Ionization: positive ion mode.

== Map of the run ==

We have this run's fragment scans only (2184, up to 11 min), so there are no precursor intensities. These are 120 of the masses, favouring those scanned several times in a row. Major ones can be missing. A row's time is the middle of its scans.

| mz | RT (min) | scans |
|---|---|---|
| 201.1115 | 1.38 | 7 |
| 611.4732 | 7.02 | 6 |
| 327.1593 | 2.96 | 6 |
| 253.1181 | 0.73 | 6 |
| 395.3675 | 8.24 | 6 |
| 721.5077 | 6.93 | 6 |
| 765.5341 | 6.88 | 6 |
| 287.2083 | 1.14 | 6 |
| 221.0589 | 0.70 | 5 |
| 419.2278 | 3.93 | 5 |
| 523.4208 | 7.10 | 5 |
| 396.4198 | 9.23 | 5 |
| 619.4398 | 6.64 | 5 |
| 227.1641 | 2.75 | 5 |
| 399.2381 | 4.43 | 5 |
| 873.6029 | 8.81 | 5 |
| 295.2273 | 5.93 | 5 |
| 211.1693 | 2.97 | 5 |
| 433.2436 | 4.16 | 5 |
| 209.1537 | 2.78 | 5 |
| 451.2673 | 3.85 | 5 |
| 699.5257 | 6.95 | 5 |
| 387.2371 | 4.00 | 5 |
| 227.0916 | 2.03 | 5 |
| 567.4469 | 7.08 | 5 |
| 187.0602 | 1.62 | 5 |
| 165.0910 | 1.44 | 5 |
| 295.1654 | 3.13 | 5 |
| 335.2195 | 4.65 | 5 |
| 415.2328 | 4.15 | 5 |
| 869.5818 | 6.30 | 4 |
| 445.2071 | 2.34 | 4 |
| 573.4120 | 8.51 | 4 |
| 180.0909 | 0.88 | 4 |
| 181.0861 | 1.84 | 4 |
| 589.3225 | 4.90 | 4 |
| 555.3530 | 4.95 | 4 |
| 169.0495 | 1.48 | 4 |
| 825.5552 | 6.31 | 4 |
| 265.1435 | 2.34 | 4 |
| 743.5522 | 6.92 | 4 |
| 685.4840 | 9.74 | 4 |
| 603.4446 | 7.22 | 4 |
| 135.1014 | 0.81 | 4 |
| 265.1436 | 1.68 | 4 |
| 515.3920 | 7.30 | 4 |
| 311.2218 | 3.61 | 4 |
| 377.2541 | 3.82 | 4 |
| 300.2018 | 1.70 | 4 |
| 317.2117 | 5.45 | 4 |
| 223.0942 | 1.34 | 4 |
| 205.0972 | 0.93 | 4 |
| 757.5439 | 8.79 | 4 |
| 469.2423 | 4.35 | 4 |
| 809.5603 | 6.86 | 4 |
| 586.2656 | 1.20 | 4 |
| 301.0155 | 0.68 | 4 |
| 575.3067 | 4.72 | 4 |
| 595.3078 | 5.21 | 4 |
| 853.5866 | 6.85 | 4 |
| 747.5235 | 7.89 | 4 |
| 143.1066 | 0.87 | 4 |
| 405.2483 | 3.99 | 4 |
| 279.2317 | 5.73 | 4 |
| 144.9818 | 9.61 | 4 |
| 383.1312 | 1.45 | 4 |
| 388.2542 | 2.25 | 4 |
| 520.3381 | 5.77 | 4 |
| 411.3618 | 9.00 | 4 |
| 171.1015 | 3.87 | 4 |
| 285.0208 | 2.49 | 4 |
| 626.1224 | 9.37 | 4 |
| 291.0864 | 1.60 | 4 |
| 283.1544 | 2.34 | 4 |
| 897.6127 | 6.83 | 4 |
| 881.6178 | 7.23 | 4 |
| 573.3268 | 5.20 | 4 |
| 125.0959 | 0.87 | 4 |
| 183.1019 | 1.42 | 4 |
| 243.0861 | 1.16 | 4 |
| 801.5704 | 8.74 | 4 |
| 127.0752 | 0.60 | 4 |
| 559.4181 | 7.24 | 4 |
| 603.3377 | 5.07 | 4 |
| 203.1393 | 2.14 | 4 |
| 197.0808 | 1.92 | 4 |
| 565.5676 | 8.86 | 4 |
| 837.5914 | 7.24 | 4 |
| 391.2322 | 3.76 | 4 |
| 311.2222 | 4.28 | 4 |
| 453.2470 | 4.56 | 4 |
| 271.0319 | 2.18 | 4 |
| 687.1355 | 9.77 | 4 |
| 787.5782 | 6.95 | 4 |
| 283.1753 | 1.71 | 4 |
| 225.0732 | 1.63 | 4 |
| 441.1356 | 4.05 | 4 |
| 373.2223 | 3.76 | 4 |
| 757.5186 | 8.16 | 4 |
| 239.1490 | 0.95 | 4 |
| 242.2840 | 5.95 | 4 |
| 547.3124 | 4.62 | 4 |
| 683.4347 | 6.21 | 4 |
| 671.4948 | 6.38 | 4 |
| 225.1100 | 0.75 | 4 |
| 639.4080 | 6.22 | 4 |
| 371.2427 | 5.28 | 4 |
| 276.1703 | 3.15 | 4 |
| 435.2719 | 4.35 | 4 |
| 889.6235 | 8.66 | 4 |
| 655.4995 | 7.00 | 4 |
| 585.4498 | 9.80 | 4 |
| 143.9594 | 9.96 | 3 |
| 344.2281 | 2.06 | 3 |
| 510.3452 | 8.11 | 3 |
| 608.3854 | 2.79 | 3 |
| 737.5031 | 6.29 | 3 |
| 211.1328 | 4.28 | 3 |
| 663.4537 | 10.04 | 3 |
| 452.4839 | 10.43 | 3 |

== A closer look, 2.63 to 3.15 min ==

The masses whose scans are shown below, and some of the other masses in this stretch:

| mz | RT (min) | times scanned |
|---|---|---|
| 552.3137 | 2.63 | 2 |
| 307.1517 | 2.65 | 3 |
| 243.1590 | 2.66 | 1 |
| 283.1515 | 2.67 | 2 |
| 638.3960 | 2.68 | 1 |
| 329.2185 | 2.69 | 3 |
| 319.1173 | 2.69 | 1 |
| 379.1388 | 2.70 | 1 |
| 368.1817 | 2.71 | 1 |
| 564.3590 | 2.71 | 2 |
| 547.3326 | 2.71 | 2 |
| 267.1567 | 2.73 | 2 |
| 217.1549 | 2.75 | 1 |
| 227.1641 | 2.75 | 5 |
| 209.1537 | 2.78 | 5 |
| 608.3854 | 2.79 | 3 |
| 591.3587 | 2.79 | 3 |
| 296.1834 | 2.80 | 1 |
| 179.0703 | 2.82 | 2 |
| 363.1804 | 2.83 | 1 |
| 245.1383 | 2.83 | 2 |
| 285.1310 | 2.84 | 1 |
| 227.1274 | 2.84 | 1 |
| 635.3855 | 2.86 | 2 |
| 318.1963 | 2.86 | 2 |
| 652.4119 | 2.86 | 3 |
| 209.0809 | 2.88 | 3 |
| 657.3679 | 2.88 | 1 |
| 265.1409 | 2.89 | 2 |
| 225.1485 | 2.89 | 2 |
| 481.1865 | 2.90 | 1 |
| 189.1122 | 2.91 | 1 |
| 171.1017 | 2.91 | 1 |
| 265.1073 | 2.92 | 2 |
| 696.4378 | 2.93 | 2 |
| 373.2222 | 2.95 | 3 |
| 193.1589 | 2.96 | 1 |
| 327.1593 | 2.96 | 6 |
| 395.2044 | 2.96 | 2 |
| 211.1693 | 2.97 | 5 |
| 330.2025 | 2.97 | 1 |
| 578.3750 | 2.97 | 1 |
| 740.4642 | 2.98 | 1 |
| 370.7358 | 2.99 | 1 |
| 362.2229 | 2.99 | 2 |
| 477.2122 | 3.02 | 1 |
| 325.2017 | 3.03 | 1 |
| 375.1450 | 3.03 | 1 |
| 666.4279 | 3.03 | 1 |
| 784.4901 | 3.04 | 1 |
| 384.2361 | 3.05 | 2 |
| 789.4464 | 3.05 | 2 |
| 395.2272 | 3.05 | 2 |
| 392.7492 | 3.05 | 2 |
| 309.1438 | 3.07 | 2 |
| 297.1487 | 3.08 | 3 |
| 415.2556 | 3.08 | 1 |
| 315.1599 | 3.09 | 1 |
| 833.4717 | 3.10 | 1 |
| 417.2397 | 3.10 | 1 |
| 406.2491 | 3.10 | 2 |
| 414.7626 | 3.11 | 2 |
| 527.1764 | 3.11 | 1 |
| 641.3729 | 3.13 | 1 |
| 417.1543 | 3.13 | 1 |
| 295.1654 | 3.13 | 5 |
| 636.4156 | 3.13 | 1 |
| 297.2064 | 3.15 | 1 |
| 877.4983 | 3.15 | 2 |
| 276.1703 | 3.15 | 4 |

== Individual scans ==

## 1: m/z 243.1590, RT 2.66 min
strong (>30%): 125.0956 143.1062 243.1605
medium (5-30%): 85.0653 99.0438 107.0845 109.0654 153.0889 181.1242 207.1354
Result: Formula candidates: C13H23O4+ 0.82. If right, neutral C13H22O4, [M+H]+. If C13H23O4+: assigned product ions: 143.1062 C8H15O2+, 125.0956 C8H13O+, 109.0654 C7H9O+, 107.0845 C8H11+, 99.0438 C5H7O2+, 85.0653 C5H9O+. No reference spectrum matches.

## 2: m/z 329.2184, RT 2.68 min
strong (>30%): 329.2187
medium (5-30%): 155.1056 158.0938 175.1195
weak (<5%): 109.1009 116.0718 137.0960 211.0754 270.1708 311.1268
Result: C15H29N4O4+; most likely C15H28N4O4 as [M+H]+. No structure assigned. (p = 0.80). Likely class: Carboxylic acids and derivatives.
Peaks: m/z 329.2187 precursor; m/z 175.1195 C6H15N4O2+; m/z 155.1056 C9H15O2+; m/z 137.0960 C9H13O+; m/z 109.1009 C8H13+

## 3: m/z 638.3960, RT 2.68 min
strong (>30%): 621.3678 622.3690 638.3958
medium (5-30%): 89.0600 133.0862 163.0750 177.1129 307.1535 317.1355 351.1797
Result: C27H60NO15+; most likely C27H56O15 as [M+NH4]+. No structure assigned. (p = 0.73). Likely class: Glycerolipids. A better scan would help confirm this.
Peaks: m/z 638.3958 precursor; m/z 621.3678 C27H57O15+ (loss of NH3); m/z 307.1535 C17H23O5+; m/z 163.0750 C10H11O2+; m/z 133.0862 C6H13O3+; m/z 89.0600 C4H9O2+

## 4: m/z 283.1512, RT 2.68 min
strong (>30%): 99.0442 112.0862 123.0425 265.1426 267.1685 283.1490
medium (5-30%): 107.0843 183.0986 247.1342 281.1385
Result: Small ions: 99.0442 C5H7O2+. No formula scored well. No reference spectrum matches.

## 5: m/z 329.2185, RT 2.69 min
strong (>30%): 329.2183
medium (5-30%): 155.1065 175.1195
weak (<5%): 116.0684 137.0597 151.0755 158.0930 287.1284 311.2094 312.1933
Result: C15H29N4O4+; most likely C15H28N4O4 as [M+H]+. No structure assigned. (p = 0.97).
Peaks: m/z 175.1195 C6H15N4O2+; m/z 158.0930 C6H12N3O2+; m/z 155.1065 C9H15O2+; m/z 151.0755 C9H11O2+; m/z 137.0597 C8H9O2+

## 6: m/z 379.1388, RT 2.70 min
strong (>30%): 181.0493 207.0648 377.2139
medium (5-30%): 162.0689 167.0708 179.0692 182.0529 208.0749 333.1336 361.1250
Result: C19H23O8+; most likely C19H22O8 as [M+H]+. No structure assigned. A better scan would help confirm this. (p = 0.74).
Peaks: m/z 333.1336 C18H21O6+ (loss of CH2O2); m/z 207.0648 C11H11O4+; m/z 181.0493 C9H9O4+; m/z 179.0692 C10H11O3+; m/z 167.0708 C9H11O3+

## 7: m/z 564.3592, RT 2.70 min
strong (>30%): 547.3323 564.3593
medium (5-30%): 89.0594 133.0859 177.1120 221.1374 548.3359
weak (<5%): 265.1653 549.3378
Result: [M+NH4]+ of C24H50O13. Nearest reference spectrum dodecaethylene glycol, OCCOCCOCCOCCOCCOCCOCCOCCOCCOCCOCCOCCO; the fit is partial, so an isomer is as likely. Compound class: Organooxygen compounds.
Peaks: m/z 564.3593 precursor; m/z 547.3323 C24H51O13+ (loss of NH3); m/z 221.1374 C10H21O5+; m/z 177.1120 C8H17O4+; m/z 133.0859 C6H13O3+; m/z 89.0594 C4H9O2+

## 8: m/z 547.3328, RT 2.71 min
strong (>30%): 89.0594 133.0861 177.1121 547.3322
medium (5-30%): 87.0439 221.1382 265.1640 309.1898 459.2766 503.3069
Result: Elutes with scan 7, and the two masses fit one molecule, C24H50O13, as [M+NH4]+ there and [M+H]+ here. So this ion is probably C24H51O13+.
Peaks: m/z 547.3322 precursor; m/z 503.3069 C22H47O12+ (loss of C2H4O); m/z 309.1898 C14H29O7+; m/z 265.1640 C12H25O6+; m/z 221.1382 C10H21O5+; m/z 177.1121 C8H17O4+; m/z 133.0861 C6H13O3+; m/z 89.0594 C4H9O2+; m/z 87.0439 C4H7O2+

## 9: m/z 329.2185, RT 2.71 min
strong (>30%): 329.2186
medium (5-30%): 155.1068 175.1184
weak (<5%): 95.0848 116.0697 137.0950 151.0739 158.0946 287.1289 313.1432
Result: C15H29N4O4+; most likely C15H28N4O4 as [M+H]+. No structure assigned. (p = 0.96). Likely class: Carboxylic acids and derivatives.
Peaks: m/z 329.2186 precursor; m/z 175.1184 C6H15N4O2+; m/z 155.1068 C9H15O2+; m/z 151.0739 C7H9N3O+•; m/z 116.0697 C5H10NO2+; m/z 95.0848 C7H11+

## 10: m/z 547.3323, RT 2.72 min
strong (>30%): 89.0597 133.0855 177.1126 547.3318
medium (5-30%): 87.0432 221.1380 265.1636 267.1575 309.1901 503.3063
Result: Elutes with scan 7, and the two masses fit one molecule, C24H50O13, as [M+NH4]+ there and [M+H]+ here. Tentatively dodecaethylene glycol, OCCOCCOCCOCCOCCOCCOCCOCCOCCOCCOCCOCCO (C24H50O13, [M+H]+). (p = 0.70). Likely class: Organooxygen compounds.
Peaks: m/z 547.3318 precursor; m/z 503.3063 C22H47O12+ (loss of C2H4O); m/z 309.1901 C14H29O7+; m/z 265.1636 C12H25O6+; m/z 221.1380 C10H21O5+; m/z 177.1126 C8H17O4+; m/z 133.0855 C6H13O3+; m/z 89.0597 C4H9O2+; m/z 87.0432 C4H7O2+
Structure candidates for C24H50O13 [M+H]+, most likely first: dodecaethylene glycol, OCCOCCOCCOCCOCCOCCOCCOCCOCCOCCOCCOCCO (70%); none of these (30%)

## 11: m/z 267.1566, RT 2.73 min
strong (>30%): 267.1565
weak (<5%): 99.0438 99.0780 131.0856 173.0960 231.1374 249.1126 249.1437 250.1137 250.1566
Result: Tentative composition C13H24NaO4+. A better scan would help confirm this.

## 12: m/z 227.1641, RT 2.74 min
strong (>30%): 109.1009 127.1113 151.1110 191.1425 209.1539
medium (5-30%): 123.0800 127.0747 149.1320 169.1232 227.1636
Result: C13H23O3+; most likely C13H22O3 as [M+H]+. No structure assigned. (p = 0.90).
Peaks: m/z 227.1636 precursor; m/z 209.1539 C13H21O2+ (loss of H2O); m/z 191.1425 C13H19O+ (loss of 2 H2O); m/z 151.1110 C10H15O+ (loss of C3H8O2); m/z 149.1320 C11H17+ (loss of C2H6O3); m/z 127.1113 C8H15O+; m/z 127.0747 C7H11O2+; m/z 123.0800 C8H11O+; m/z 109.1009 C8H13+
Structure candidates for C13H22O3 [M+H]+, most likely first: 6,6-dimethyl-2,5,10-undecanetrione, CC(=O)CCCC(C)(C)C(=O)CCC(C)=O (19%); none of these (81%)

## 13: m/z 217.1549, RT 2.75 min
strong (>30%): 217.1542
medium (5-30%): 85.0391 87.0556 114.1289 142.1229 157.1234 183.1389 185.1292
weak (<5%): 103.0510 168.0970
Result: Tentative composition C10H21N2O3+. A better scan would help confirm this. (p = 0.80).
Peaks: m/z 217.1542 precursor; m/z 185.1292 C9H17N2O2+ (loss of CH4O); m/z 142.1229 C8H16NO+ (loss of C2H5NO2); m/z 103.0510 C3H7N2O2+; m/z 87.0556 C3H7N2O+; m/z 85.0391 C3H5N2O+

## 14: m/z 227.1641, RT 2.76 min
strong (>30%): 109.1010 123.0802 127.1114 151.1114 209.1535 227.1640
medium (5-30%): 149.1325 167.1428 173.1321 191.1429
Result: C13H23O3+; most likely C13H22O3 as [M+H]+. No structure assigned. (p = 0.91).
Peaks: m/z 227.1640 precursor; m/z 209.1535 C13H21O2+ (loss of H2O); m/z 191.1429 C13H19O+ (loss of 2 H2O); m/z 173.1321 C13H17+ (loss of 3 H2O); m/z 167.1428 C11H19O+ (loss of C2H4O2); m/z 151.1114 C10H15O+ (loss of C3H8O2); m/z 149.1325 C11H17+ (loss of C2H6O3); m/z 127.1114 C8H15O+; m/z 123.0802 C8H11O+; m/z 109.1010 C8H13+
Structure candidates for C13H22O3 [M+H]+, most likely first: 6,6-dimethyl-2,5,10-undecanetrione, CC(=O)CCCC(C)(C)C(=O)CCC(C)=O (19%); none of these (81%)

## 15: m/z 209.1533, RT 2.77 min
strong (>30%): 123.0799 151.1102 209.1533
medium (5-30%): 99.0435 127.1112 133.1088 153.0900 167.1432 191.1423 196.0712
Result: Appears at about the same time as scan 12, and the two masses fit one molecule, C13H22O3, as [M+H]+ there and [M+H-H2O]+ here. That would make the ion C13H21O2+.
Peaks: m/z 209.1533 precursor; m/z 191.1423 C13H19O+ (loss of H2O); m/z 167.1432 C11H19O+ (loss of C2H2O); m/z 153.0900 C9H13O2+ (loss of C4H8); m/z 127.1112 C8H15O+ (loss of C5H6O); m/z 123.0799 C8H11O+ (loss of C5H10O); m/z 99.0435 C5H7O2+
Structure candidates for C13H20O2 [M+H]+, most likely first: CC(=O)C=CC12OC1(C)CCCC2(C)C (33%); 2,4,4-Trimethyl-3-(3-oxobutyl)cyclohex-2-enone, CC(=O)CCC1=C(C)C(=O)CCC1(C)C (8%); Nectriatone C, CC(=O)C=CC1(C)C(C)CCC(=O)C1C (4%); CC1C(=O)CC2(C)C(C)C(=O)CCC12C (4%); none of these (51%)

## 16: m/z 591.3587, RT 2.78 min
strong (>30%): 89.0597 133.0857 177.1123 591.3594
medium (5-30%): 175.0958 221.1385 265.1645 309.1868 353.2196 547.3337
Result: Formula C26H54O14, ion [M+H]+. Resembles HO-PEG13-OH (OCCOCCOCCOCCOCCOCCOCCOCCOCCOCCOCCOCCOCCO) but not peak for peak; possibly an isomer.
Peaks: m/z 591.3594 precursor; m/z 265.1645 C12H25O6+; m/z 221.1385 C10H21O5+; m/z 177.1123 C8H17O4+; m/z 175.0958 C8H15O4+; m/z 133.0857 C6H13O3+; m/z 89.0597 C4H9O2+

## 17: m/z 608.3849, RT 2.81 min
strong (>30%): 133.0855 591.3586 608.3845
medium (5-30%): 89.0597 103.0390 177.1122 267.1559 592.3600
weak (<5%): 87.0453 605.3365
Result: Elutes with scan 16, and the two masses fit one molecule, C26H54O14, as [M+H]+ there and [M+NH4]+ here. Likely HO-PEG13-OH, OCCOCCOCCOCCOCCOCCOCCOCCOCCOCCOCCOCCOCCO (C26H54O14, [M+NH4]+). (p = 0.82). Likely class: Organooxygen compounds.
Peaks: m/z 608.3845 precursor; m/z 591.3586 C26H55O14+ (loss of NH3); m/z 177.1122 C8H17O4+ from *CCOCCOCCOCCO; m/z 133.0855 C6H13O3+ from *CCOCCOCCO; m/z 103.0390 C4H7O3+; m/z 89.0597 C4H9O2+ from *CCOCCO
Structure candidates for C26H54O14 [M+NH4]+, most likely first: HO-PEG13-OH, OCCOCCOCCOCCOCCOCCOCCOCCOCCOCCOCCOCCOCCO (82%); none of these (18%)

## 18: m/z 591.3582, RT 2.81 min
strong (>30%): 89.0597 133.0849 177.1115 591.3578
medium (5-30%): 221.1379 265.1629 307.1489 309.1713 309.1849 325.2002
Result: Appears at about the same time as scan 17, and together they fit one molecule, C26H54O14, as [M+NH4]+ there and [M+H]+ here. Likely HO-PEG13-OH, OCCOCCOCCOCCOCCOCCOCCOCCOCCOCCOCCOCCOCCO (C26H54O14, [M+H]+). (p = 0.83). Likely class: Organooxygen compounds.
Peaks: m/z 591.3578 precursor; m/z 325.2002 C18H29O5+; m/z 309.1849 C21H25O2+; m/z 221.1379 C10H21O5+ from *CCOCCOCCOCCOCCO; m/z 177.1115 C8H17O4+ from *CCOCCOCCOCCO; m/z 133.0849 C6H13O3+ from *CCOCCOCCO; m/z 89.0597 C4H9O2+ from *CCOCCO
Structure candidates for C26H54O14 [M+H]+, most likely first: HO-PEG13-OH, OCCOCCOCCOCCOCCOCCOCCOCCOCCOCCOCCOCCOCCO (83%); none of these (17%)

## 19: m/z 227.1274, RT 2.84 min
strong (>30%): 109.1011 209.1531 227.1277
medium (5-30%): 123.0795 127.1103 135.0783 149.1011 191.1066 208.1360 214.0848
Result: Tentative composition C12H19O4+. Another ion of the same compound would help confirm this.

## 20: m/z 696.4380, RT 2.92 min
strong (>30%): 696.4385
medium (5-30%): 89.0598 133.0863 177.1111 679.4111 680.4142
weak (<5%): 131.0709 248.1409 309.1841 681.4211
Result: Likely HO-PEG15-OH, OCCOCCOCCOCCOCCOCCOCCOCCOCCOCCOCCOCCOCCOCCOCCO (C30H62O16, [M+NH4]+). (p = 0.73). Likely class: Organooxygen compounds.
Peaks: m/z 696.4385 precursor; m/z 679.4111 C30H63O16+ (loss of NH3); m/z 309.1841 C21H25O2+; m/z 248.1409 C15H20O3+•; m/z 177.1111 C8H17O4+ from *CCOCCOCCOCCO; m/z 133.0863 C6H13O3+ from *CCOCCOCCO; m/z 131.0709 C6H11O3+; m/z 89.0598 C4H9O2+ from *CCOCCO
Structure candidates for C30H62O16 [M+NH4]+, most likely first: HO-PEG15-OH, OCCOCCOCCOCCOCCOCCOCCOCCOCCOCCOCCOCCOCCOCCOCCO (73%); none of these (27%)

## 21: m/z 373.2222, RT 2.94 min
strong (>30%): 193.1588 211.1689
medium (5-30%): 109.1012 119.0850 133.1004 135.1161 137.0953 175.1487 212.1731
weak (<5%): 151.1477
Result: [M+H]+ of C19H32O7; a weak lead is CC1=C(CCC(C)OC2OC(CO)C(O)C(O)C2O)C(C)(C)CC(=O)C1 or something close to it. (p = 0.56).
Peaks: m/z 211.1689 C13H23O2+; m/z 193.1588 C13H21O+; m/z 175.1487 C13H19+; m/z 151.1477 C11H19+; m/z 137.0953 C9H13O+; m/z 135.1161 C10H15+; m/z 133.1004 C10H13+; m/z 119.0850 C9H11+; m/z 109.1012 C8H13+

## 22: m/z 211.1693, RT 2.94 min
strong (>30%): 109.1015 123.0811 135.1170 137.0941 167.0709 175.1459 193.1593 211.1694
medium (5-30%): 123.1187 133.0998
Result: C13H23O2+; most likely C13H22O2 as [M+H]+. No structure assigned. A better scan would help confirm this. (p = 0.89).
Peaks: m/z 211.1694 precursor; m/z 193.1593 C13H21O+ (loss of H2O); m/z 135.1170 C10H15+ (loss of C3H8O2); m/z 123.0811 C8H11O+ (loss of C5H12O); m/z 109.1015 C8H13+

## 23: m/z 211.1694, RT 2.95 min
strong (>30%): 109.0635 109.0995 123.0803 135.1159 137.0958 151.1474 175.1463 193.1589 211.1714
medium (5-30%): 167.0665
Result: Precursor loses H2O to 193.1589, C2H4O2 to 151.1474. Small ions: 137.0958 C9H13O+, 123.0803 C8H11O+. No formula scored well. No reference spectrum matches.

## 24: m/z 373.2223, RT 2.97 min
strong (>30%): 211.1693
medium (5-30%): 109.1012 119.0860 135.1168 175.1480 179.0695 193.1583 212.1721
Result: [M+H]+ of C19H32O7; a weak lead is CC1=C(CCC(C)OC2OC(CO)C(O)C(O)C2O)C(C)(C)CC(=O)C1 or something close to it. (p = 0.56). Likely class: Fatty Acyls.
Peaks: m/z 211.1693 C13H23O2+; m/z 193.1583 C13H21O+; m/z 179.0695 C10H11O3+; m/z 175.1480 C13H19+; m/z 135.1168 C10H15+; m/z 119.0860 C9H11+; m/z 109.1012 C8H13+

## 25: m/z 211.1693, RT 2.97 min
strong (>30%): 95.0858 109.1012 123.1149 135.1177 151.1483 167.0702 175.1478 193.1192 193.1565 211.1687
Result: Ion formula C13H23O2+; adduct and structure open. A better scan would help confirm this.

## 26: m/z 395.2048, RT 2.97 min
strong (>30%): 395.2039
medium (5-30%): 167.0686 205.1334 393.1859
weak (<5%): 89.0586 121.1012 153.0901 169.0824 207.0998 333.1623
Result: Elutes with scan 21, and together they fit one molecule, C19H32O7, as [M+H]+ there and [M+Na]+ here. The ion is then C19H32NaO7+.

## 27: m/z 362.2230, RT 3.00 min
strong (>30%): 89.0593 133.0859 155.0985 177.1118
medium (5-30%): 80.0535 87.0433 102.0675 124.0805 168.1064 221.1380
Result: Small ions: 133.0859 C6H13O3+, 89.0593 C4H9O2+. No formula scored well. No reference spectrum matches.

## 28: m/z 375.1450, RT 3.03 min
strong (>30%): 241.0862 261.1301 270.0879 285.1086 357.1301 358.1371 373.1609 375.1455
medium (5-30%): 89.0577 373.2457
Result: Tentative composition C20H23O7+. A better scan would help confirm this.

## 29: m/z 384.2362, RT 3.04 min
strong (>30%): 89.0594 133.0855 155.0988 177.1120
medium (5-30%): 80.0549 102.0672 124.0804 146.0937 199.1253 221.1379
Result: Small ions: 133.0855 C6H13O3+, 89.0594 C4H9O2+. No formula scored well. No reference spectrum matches.

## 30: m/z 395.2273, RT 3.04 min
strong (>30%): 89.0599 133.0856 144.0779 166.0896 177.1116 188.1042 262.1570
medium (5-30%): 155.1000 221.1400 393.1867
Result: Small ions: 133.0856 C6H13O3+, 89.0599 C4H9O2+. Formula candidates: C18H35O9+ 0.21. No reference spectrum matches.

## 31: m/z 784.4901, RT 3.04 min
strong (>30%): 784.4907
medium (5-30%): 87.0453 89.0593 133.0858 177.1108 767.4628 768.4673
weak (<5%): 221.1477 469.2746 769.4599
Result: Tentatively HO-PEG17-OH, OCCOCCOCCOCCOCCOCCOCCOCCOCCOCCOCCOCCOCCOCCOCCOCCOCCO (C34H70O18, [M+NH4]+). A better scan would help confirm this. (p = 0.56).
Peaks: m/z 784.4907 precursor; m/z 767.4628 C34H71O18+ (loss of NH3); m/z 133.0858 C6H13O3+; m/z 89.0593 C4H9O2+
Structure candidates for C34H70O18 [M+NH4]+, most likely first: HO-PEG17-OH, OCCOCCOCCOCCOCCOCCOCCOCCOCCOCCOCCOCCOCCOCCOCCOCCOCCO (56%); none of these (44%)

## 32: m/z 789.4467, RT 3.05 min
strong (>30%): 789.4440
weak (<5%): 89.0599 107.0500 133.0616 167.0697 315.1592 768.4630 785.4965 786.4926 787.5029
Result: Appears at about the same time as scan 31, and the two masses fit one molecule, C34H70O18, as [M+NH4]+ there and [M+Na]+ here. The ion is then C34H70NaO18+.

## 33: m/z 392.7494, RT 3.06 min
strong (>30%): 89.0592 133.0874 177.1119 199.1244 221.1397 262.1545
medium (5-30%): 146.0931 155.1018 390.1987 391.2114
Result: Small ions: 89.0592 C4H9O2+. No formula scored well. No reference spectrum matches.

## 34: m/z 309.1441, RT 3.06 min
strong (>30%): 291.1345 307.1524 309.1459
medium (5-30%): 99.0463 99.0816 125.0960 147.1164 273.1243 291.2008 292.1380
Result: Small ions: 147.1164 C11H15+, 125.0960 C8H13O+. No formula scored well. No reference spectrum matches.

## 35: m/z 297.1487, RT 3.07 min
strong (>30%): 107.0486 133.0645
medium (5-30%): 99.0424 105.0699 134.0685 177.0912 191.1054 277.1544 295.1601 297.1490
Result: Ion formula C19H21O3+; adduct and structure open. A better scan would help confirm this. (p = 0.98).
Peaks: m/z 297.1490 precursor; m/z 177.0912 C11H13O2+; m/z 133.0645 C9H9O+; m/z 107.0486 C7H7O+; m/z 105.0699 C8H9+

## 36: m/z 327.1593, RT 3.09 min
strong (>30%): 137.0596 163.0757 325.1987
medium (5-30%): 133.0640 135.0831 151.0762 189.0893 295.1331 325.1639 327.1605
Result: Ion formula C20H23O4+; adduct and structure open. A better scan would help confirm this. (p = 0.98).
Peaks: m/z 327.1605 precursor; m/z 295.1331 C19H19O3+ (loss of CH4O); m/z 163.0757 C10H11O2+; m/z 137.0596 C8H9O2+; m/z 133.0640 C9H9O+

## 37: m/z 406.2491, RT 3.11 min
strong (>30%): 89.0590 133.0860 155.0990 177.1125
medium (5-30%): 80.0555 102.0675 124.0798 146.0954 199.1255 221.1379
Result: Small ions: 133.0860 C6H13O3+. No formula scored well. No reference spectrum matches.

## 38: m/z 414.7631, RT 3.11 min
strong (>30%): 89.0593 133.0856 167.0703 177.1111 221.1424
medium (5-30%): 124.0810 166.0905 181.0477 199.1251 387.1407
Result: Small ions: 167.0703 C9H11O3+, 133.0856 C6H13O3+, 89.0593 C4H9O2+. No formula scored well. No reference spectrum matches.

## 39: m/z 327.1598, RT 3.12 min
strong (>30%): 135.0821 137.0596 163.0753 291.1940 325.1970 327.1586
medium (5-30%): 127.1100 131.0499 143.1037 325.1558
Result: Ion formula C20H23O4+; adduct and structure open. A better scan would help confirm this. Some main peaks are unassigned, so the spectrum may be mixed.

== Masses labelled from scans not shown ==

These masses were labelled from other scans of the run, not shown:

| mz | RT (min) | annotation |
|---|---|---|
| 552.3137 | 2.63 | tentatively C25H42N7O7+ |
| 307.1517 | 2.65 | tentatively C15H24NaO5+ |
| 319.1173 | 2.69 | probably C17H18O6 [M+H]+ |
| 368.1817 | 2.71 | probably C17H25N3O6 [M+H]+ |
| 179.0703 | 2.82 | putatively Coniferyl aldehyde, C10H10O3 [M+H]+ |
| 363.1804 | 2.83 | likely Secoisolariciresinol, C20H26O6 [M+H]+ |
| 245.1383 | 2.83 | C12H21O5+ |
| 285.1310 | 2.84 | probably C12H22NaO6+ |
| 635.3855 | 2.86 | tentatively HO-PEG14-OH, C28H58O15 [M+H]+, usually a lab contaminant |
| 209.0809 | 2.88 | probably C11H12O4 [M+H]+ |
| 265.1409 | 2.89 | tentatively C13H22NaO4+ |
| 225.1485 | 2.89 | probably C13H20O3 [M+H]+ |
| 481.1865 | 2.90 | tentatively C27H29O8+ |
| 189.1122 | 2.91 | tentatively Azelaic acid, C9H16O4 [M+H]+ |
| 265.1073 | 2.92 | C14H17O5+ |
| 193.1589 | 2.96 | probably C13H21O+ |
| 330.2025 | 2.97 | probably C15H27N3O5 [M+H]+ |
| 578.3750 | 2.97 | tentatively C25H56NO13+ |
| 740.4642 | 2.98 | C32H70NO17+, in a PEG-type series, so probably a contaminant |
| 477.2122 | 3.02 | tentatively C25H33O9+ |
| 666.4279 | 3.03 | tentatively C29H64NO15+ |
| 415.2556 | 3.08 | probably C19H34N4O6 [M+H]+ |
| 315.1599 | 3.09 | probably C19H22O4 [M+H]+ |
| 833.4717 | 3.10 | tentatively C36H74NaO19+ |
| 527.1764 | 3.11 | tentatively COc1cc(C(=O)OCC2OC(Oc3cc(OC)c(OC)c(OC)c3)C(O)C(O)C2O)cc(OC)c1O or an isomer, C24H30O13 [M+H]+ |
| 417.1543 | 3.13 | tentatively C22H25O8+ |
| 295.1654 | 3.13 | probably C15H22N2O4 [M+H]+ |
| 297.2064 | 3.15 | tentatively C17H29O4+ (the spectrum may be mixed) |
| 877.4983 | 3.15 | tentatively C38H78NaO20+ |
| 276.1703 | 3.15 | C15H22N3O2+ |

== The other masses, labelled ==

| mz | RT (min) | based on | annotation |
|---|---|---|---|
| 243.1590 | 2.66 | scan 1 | unassigned |
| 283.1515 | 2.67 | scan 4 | unassigned |
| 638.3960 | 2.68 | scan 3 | probably C27H56O15 [M+NH4]+ |
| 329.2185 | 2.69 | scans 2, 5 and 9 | probably C15H28N4O4 [M+H]+ |
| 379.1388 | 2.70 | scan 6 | probably C19H22O8 [M+H]+ |
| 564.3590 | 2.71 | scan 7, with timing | probably [M+NH4]+ of the molecule that gives 547.3326 (tentatively dodecaethylene glycol), usually a lab contaminant |
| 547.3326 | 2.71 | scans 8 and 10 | tentatively dodecaethylene glycol, C24H50O13 [M+H]+, usually a lab contaminant |
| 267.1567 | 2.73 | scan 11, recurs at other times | tentatively C13H24NaO4+ (perhaps background, or a peak's tail) |
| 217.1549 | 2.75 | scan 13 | tentatively C10H21N2O3+ |
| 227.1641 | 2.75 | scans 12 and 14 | probably C13H22O3 [M+H]+ |
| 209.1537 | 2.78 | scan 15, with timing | probably [M+H-H2O]+ of the molecule that gives 227.1641 (C13H22O3) |
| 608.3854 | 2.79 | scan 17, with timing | probably [M+NH4]+ of the molecule that gives 591.3587 (likely HO-PEG13-OH), usually a lab contaminant |
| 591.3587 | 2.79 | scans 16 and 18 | likely HO-PEG13-OH, C26H54O14 [M+H]+, usually a lab contaminant |
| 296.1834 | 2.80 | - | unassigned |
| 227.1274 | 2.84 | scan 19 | tentatively C12H19O4+ |
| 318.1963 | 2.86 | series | likely an ethoxylated polymer, in a series 44.026 Da apart in neutral mass |
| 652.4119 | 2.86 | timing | probably [M+NH4]+ of the molecule that gives 635.3855 (tentatively HO-PEG14-OH), usually a lab contaminant |
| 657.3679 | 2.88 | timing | probably [M+Na]+ of the molecule that gives 635.3855 (tentatively HO-PEG14-OH), usually a lab contaminant |
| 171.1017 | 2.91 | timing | probably [M+H-H2O]+ of the molecule that gives 189.1122 (tentatively Azelaic acid) |
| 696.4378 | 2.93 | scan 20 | likely HO-PEG15-OH, C30H62O16 [M+NH4]+, usually a lab contaminant |
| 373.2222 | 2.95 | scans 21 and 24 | tentatively CC1=C(CCC(C)OC2OC(CO)C(O)C(O)C2O)C(C)(C)CC(=O)C1 or an isomer, C19H32O7 [M+H]+ |
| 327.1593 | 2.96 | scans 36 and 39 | probably C20H23O4+ |
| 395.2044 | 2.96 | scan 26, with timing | probably [M+Na]+ of the molecule that gives 373.2222 (C19H32O7) |
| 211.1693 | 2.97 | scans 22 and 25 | probably C13H22O2 [M+H]+ |
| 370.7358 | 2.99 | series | likely an ethoxylated polymer, in a series 44.026 Da apart in neutral mass |
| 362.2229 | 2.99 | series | likely an ethoxylated polymer, in a series 44.026 Da apart in neutral mass |
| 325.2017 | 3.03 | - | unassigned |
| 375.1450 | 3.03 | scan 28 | tentatively C20H23O7+ |
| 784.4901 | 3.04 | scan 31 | tentatively HO-PEG17-OH, C34H70O18 [M+NH4]+, usually a lab contaminant |
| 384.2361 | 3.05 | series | likely an ethoxylated polymer, in a series 44.026 Da apart in neutral mass |
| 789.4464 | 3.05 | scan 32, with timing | probably [M+Na]+ of the molecule that gives 784.4901 (tentatively HO-PEG17-OH), usually a lab contaminant |
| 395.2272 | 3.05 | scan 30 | unassigned |
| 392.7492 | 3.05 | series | likely an ethoxylated polymer, in a series 44.026 Da apart in neutral mass |
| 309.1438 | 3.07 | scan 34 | unassigned |
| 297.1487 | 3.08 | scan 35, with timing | probably [M+H-H2O]+ of the molecule that gives 315.1599 (C19H22O4) |
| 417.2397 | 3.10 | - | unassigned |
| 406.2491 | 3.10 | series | likely an ethoxylated polymer, in a series 44.026 Da apart in neutral mass |
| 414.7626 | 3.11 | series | likely an ethoxylated polymer, in a series 44.026 Da apart in neutral mass |
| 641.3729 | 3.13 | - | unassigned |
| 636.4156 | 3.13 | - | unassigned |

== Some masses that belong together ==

- At 2.71 min, 2 masses probably come from one molecule, tentatively dodecaethylene glycol (C24H50O13), usually a lab contaminant: 547.3326 [M+H]+ and 564.3590 [M+NH4]+.
- At 2.75 min, 2 masses probably come from one molecule, C13H22O3: 227.1641 [M+H]+ and 209.1537 [M+H-H2O]+.
- At 2.79 min, 2 masses probably come from one molecule, likely HO-PEG13-OH (C26H54O14), usually a lab contaminant: 591.3587 [M+H]+ and 608.3854 [M+NH4]+.
- At 2.86 min, 3 masses probably come from one molecule, tentatively HO-PEG14-OH (C28H58O15), usually a lab contaminant: 635.3855 [M+H]+, 657.3679 [M+Na]+ and 652.4119 [M+NH4]+.
- At 2.91 min, 2 masses probably come from one molecule, tentatively Azelaic acid (C9H16O4): 189.1122 [M+H]+ and 171.1017 [M+H-H2O]+.
- At 2.95 min, 2 masses probably come from one molecule, tentatively CC1=C(CCC(C)OC2OC(CO)C(O)C(O)C2O)C(C)(C)CC(=O)C1 or an isomer (C19H32O7): 373.2222 [M+H]+ and 395.2044 [M+Na]+.
- At 3.04 min, 2 masses probably come from one molecule, tentatively HO-PEG17-OH (C34H70O18), usually a lab contaminant: 784.4901 [M+NH4]+ and 789.4464 [M+Na]+.
- At 3.09 min, 2 masses probably come from one molecule, C19H22O4: 315.1599 [M+H]+ and 297.1487 [M+H-H2O]+.